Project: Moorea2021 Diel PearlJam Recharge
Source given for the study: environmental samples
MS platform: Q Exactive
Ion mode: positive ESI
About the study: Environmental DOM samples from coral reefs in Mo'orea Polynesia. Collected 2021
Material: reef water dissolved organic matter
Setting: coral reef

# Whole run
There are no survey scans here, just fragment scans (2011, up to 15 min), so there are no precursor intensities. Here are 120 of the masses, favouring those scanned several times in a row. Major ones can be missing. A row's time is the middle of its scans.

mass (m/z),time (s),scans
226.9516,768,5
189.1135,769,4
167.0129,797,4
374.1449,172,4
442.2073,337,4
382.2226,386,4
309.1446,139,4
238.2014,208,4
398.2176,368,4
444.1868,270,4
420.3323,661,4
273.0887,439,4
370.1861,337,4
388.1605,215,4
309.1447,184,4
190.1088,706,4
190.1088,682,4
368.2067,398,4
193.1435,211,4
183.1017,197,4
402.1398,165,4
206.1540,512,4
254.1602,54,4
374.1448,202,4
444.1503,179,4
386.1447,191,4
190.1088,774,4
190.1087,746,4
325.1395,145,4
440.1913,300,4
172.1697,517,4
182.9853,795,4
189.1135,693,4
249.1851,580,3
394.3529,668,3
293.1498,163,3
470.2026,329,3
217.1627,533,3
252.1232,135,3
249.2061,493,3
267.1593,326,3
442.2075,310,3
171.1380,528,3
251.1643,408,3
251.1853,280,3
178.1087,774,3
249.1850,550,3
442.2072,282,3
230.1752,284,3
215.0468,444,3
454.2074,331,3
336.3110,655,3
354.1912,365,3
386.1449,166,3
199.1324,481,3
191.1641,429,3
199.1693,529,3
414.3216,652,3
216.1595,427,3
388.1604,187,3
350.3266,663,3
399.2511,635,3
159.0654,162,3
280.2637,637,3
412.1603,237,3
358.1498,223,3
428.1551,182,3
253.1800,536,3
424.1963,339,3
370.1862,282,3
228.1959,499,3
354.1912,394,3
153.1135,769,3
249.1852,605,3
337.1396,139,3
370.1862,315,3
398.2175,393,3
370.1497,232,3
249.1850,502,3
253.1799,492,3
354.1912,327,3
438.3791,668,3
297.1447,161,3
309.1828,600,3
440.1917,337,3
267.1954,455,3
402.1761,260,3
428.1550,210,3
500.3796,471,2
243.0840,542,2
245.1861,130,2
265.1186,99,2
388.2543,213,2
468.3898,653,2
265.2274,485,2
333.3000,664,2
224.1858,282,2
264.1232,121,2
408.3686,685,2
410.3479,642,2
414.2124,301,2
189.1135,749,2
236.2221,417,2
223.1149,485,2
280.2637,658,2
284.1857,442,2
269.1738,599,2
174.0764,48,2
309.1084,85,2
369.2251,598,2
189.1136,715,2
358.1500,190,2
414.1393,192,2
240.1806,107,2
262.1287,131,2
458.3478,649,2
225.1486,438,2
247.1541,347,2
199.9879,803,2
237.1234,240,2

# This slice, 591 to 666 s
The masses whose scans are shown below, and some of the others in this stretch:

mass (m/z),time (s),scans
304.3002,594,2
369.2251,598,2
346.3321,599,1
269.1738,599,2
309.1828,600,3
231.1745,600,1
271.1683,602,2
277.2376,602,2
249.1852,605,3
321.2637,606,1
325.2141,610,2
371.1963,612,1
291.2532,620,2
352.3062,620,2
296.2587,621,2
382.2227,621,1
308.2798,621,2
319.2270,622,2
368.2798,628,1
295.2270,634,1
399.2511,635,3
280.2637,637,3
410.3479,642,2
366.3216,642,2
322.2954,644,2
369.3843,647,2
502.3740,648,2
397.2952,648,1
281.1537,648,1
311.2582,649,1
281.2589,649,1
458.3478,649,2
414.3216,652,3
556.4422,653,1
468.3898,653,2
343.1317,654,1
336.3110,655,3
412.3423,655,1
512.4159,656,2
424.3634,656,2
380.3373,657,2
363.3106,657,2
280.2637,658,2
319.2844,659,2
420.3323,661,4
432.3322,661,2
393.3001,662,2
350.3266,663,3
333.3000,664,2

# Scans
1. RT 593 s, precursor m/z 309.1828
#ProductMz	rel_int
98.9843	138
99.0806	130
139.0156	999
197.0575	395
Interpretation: Tentative composition C14H30O5P+. Estimated probability 0.59.

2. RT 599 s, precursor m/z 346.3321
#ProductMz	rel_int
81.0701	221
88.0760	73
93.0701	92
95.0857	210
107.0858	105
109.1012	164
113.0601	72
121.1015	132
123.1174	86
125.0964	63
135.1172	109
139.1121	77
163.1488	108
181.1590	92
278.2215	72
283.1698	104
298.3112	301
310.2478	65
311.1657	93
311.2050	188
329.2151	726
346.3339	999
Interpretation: Tentative composition C20H44NO3+. Estimated probability 0.88.

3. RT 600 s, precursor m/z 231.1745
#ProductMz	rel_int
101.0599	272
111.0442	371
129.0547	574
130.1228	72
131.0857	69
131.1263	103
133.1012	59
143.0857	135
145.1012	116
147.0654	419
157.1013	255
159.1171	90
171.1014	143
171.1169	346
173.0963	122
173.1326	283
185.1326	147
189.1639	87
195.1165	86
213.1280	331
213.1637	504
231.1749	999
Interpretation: Tentative composition C16H23O+.

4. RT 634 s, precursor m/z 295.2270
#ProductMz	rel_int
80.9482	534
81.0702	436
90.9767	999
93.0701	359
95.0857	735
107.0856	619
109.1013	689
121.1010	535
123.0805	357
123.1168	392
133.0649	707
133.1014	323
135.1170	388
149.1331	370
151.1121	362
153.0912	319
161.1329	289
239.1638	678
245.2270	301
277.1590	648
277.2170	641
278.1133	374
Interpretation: Ion formula C18H31O3+; adduct and structure open. Estimated probability 1.00.

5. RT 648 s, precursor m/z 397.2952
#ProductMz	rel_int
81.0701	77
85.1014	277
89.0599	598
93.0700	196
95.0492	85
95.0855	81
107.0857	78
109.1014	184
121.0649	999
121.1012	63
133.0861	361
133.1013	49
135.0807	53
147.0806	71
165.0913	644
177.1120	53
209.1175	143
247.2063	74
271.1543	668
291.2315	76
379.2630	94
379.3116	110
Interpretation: Likely formula C23H40O5 ([M+H]+, ion C23H41O5+). Estimated probability 0.97.
Ranked candidates for C23H40O5 [M+H]+: CCCCCCC(C)(C)c1ccc(OCCOCCOCCOCCO)cc1 0.25; nonoxynol 4, CCCCCCCCCc1ccc(OCCOCCOCCOCCO)cc1 0.19; something else 0.56

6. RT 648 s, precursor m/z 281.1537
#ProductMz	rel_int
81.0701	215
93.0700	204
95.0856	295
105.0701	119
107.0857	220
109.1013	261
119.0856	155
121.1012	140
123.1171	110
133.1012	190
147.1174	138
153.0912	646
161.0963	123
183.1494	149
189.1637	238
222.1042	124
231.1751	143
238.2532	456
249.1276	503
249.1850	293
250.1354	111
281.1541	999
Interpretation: Tentative composition C19H21O2+. Estimated probability 0.67.

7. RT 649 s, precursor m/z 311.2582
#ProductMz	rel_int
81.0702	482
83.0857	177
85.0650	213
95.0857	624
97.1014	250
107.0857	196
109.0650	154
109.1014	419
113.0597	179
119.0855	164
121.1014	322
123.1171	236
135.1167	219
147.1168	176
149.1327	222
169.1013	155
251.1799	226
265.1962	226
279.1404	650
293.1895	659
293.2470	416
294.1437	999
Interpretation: Ion formula C19H35O3+; adduct and structure open. Estimated probability 0.97.

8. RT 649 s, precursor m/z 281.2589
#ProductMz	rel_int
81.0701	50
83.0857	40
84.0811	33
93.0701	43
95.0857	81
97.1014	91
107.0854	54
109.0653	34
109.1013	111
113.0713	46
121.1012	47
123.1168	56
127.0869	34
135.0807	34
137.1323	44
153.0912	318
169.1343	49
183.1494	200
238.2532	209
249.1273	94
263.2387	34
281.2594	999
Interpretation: Likely formula C17H32N2O ([M+H]+, ion C17H33N2O+). This scan alone may not settle the call. Estimated probability 0.79.

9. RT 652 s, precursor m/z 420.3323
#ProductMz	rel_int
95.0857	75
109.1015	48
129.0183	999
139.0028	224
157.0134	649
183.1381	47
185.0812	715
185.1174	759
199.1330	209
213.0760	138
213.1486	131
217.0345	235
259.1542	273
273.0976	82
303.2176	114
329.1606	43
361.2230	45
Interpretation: Tentatively Bis(2-butoxyethyl) decanedioate, CCCCOCCOC(=O)CCCCCCCCC(=O)OCCOCCCC or a related isomer (C22H42O6, [M+NH4]+). This scan alone may not settle the call. Estimated probability 0.52.

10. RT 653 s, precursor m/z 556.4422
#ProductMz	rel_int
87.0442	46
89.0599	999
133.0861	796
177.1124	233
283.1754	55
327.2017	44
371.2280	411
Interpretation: Likely Octaethylene glycol monododecyl ether, CCCCCCCCCCCCOCCOCCOCCOCCOCCOCCOCCOCCO or a close isomer (C28H58O9, [M+NH4]+). Estimated probability 0.75. Likely class: Organooxygen compounds.

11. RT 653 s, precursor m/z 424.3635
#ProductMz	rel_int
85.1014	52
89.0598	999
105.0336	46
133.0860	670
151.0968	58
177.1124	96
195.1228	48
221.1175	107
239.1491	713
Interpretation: Likely Laureth-5, CCCCCCCCCCCCOCCOCCOCCOCCOCCO or a close isomer (C22H46O6, [M+NH4]+). Estimated probability 0.77.
Ranked candidates for C22H46O6 [M+NH4]+: Laureth-5, CCCCCCCCCCCCOCCOCCOCCOCCOCCO 0.48; CCCCCCCCCCC(C)OCCOCCOCCOCCOCCO 0.17; CCCCCCCCCC(CC)OCCOCCOCCOCCOCCO 0.09; CCCCCCCC(CCCC)OCCOCCOCCOCCOCCO 0.04; something else 0.22

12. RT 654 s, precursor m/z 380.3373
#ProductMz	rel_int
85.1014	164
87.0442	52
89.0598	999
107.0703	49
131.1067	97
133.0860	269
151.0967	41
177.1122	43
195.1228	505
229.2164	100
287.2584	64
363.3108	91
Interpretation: Likely 3,6,9,12-Tetraoxatetracosan-1-ol, CCCCCCCCCCCCOCCOCCOCCOCCO or a close isomer (C20H42O5, [M+NH4]+). Estimated probability 0.81.

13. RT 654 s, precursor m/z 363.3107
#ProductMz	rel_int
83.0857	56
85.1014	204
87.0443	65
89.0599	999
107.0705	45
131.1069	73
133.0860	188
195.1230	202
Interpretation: Comes out with scan 12, and the two masses fit one molecule, C20H42O5, as [M+NH4]+ there and [M+H]+ here. Tentatively 3,6,9,12-Tetraoxatetracosan-1-ol, CCCCCCCCCCCCOCCOCCOCCOCCO or a related isomer (C20H42O5, [M+H]+). Estimated probability 0.57. Likely class: Organooxygen compounds.
Ranked candidates for C20H42O5 [M+H]+: 3,6,9,12-Tetraoxatetracosan-1-ol, CCCCCCCCCCCCOCCOCCOCCOCCO 0.30; 2-[2-[2-[2-(3-methylundecoxy)ethoxy]ethoxy]ethoxy]ethanol, CCCCCCCCC(C)CCOCCOCCOCCOCCO 0.03; something else 0.67

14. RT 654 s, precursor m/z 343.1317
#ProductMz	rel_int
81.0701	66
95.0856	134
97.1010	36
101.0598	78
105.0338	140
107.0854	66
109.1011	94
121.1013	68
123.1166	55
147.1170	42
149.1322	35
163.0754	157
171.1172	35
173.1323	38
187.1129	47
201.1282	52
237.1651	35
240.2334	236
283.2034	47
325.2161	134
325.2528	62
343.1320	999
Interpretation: By mass alone: 121.1013 C9H13+, 109.1011 C8H13+, 101.0598 C5H9O2+, 95.0856 C7H11+, 81.0701 C6H9+.

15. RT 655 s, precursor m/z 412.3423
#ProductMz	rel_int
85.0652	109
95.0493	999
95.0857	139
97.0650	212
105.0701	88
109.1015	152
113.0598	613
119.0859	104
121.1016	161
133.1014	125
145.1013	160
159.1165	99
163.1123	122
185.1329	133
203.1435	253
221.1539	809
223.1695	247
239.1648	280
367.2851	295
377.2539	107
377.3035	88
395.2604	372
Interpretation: Likely formula C24H42O4 ([M+NH4]+, ion C24H46NO4+). Estimated probability 0.86.

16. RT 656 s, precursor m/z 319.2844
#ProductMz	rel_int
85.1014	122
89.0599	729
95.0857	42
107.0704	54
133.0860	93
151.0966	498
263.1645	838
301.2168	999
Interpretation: Likely formula C18H38O4 ([M+H]+, ion C18H39O4+). Much of the strong signal is not assigned to this ion.

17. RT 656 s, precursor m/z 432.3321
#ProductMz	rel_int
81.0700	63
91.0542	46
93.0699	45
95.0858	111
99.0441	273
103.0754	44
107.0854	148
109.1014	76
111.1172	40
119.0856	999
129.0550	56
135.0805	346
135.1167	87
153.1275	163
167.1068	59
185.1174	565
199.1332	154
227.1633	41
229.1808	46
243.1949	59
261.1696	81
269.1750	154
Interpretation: Tentative composition C23H46NO6+. This scan alone may not settle the call. Estimated probability 0.74.

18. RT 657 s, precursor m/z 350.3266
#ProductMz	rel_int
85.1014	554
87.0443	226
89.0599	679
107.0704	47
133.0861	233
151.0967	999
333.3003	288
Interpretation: Tentatively 2-[2-(2-tridecoxyethoxy)ethoxy]ethanol, CCCCCCCCCCCCCOCCOCCOCCO or a related isomer (C19H40O4, [M+NH4]+). Estimated probability 0.57.

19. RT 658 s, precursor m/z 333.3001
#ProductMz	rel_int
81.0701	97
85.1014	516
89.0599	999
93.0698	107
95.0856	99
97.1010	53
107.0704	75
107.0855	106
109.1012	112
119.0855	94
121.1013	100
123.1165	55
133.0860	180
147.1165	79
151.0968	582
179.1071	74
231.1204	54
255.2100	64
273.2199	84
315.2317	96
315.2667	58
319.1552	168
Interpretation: Appears at about the same time as scan 18, and together they fit one molecule, C19H40O4, as [M+NH4]+ there and [M+H]+ here. Tentatively 2-[2-(2-tridecoxyethoxy)ethoxy]ethanol, CCCCCCCCCCCCCOCCOCCOCCO or a related isomer (C19H40O4, [M+H]+). Estimated probability 0.51.
Ranked candidates for C19H40O4 [M+H]+: 2-[2-(2-tridecoxyethoxy)ethoxy]ethanol, CCCCCCCCCCCCCOCCOCCOCCO 0.18; something else 0.82

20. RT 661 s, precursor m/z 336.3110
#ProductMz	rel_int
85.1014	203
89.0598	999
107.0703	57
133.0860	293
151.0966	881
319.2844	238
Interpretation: Elutes with scan 16, and together they fit one molecule, C18H38O4, as [M+H]+ there and [M+NH4]+ here. Likely Triethylene Glycol Monododecyl Ether, CCCCCCCCCCCCOCCOCCOCCO or a close isomer (C18H38O4, [M+NH4]+). Estimated probability 0.72.

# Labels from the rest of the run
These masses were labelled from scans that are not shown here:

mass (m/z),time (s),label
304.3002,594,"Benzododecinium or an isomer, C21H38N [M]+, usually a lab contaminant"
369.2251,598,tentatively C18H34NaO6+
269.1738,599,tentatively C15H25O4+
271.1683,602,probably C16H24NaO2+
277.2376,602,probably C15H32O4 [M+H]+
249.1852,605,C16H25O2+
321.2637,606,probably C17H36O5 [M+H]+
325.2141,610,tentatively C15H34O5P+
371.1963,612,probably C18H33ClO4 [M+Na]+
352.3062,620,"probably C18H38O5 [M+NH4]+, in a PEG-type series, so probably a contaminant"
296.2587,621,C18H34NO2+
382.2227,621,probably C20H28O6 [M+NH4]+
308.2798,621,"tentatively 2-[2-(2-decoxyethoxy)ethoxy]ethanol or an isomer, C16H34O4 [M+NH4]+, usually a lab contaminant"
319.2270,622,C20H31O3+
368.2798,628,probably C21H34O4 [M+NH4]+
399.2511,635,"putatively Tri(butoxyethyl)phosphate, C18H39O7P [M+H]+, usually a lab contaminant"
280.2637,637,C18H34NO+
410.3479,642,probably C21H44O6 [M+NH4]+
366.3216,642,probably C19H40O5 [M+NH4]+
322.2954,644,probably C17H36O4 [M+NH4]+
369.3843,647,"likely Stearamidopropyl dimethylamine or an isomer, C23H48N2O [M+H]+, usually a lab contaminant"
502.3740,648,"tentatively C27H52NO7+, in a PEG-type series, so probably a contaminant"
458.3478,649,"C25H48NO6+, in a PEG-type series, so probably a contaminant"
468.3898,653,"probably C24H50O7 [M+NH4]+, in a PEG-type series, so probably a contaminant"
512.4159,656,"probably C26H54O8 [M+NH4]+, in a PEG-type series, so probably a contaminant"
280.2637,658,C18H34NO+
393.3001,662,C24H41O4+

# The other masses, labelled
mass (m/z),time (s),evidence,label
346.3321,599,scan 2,tentatively C20H44NO3+
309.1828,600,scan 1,tentatively C14H30O5P+
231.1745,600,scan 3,tentatively C16H23O+
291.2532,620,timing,"probably [M+H]+ of the molecule that gives 308.2798 (tentatively 2-[2-(2-decoxyethoxy)ethoxy]ethanol or an isomer), usually a lab contaminant"
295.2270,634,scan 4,C18H31O3+
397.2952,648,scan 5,probably C23H40O5 [M+H]+
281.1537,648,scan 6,tentatively C19H21O2+
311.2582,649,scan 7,C19H35O3+
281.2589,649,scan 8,probably C17H32N2O [M+H]+
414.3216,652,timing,probably [M+NH4]+ of the molecule that gives 397.2952 (C23H40O5)
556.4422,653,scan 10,"likely Octaethylene glycol monododecyl ether or an isomer, C28H58O9 [M+NH4]+, usually a lab contaminant"
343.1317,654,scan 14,no label
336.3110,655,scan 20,"likely Triethylene Glycol Monododecyl Ether or an isomer, C18H38O4 [M+NH4]+, usually a lab contaminant"
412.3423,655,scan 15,probably C24H42O4 [M+NH4]+
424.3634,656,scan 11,"likely Laureth-5 or an isomer, C22H46O6 [M+NH4]+, usually a lab contaminant"
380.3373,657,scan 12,"likely 3,6,9,12-Tetraoxatetracosan-1-ol or an isomer, C20H42O5 [M+NH4]+, usually a lab contaminant"
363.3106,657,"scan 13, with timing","probably [M+H]+ of the molecule that gives 380.3373 (likely 3,6,9,12-Tetraoxatetracosan-1-ol or an isomer), usually a lab contaminant"
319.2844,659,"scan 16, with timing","probably [M+H]+ of the molecule that gives 336.3110 (likely Triethylene Glycol Monododecyl Ether or an isomer), usually a lab contaminant"
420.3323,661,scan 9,"tentatively Bis(2-butoxyethyl) decanedioate or an isomer, C22H42O6 [M+NH4]+, usually a lab contaminant"
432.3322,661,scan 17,tentatively C23H46NO6+
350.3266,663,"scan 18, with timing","probably [M+NH4]+ of the molecule that gives 333.3000 (tentatively 2-[2-(2-tridecoxyethoxy)ethoxy]ethanol or an isomer), usually a lab contaminant"
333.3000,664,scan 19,"tentatively 2-[2-(2-tridecoxyethoxy)ethoxy]ethanol or an isomer, C19H40O4 [M+H]+, usually a lab contaminant"

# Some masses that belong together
- At 621 s, 2 masses probably come from one molecule, tentatively 2-[2-(2-decoxyethoxy)ethoxy]ethanol or an isomer (C16H34O4), usually a lab contaminant: 308.2798 [M+NH4]+ and 291.2532 [M+H]+.
- At 648 s, 2 masses probably come from one molecule, C23H40O5: 397.2952 [M+H]+ and 414.3216 [M+NH4]+.
- At 655 s, 2 masses probably come from one molecule, likely Triethylene Glycol Monododecyl Ether or an isomer (C18H38O4), usually a lab contaminant: 336.3110 [M+NH4]+ and 319.2844 [M+H]+.
- At 657 s, 2 masses probably come from one molecule, likely 3,6,9,12-Tetraoxatetracosan-1-ol or an isomer (C20H42O5), usually a lab contaminant: 380.3373 [M+NH4]+ and 363.3106 [M+H]+.
- At 664 s, 2 masses probably come from one molecule, tentatively 2-[2-(2-tridecoxyethoxy)ethoxy]ethanol or an isomer (C19H40O4), usually a lab contaminant: 333.3000 [M+H]+ and 350.3266 [M+NH4]+.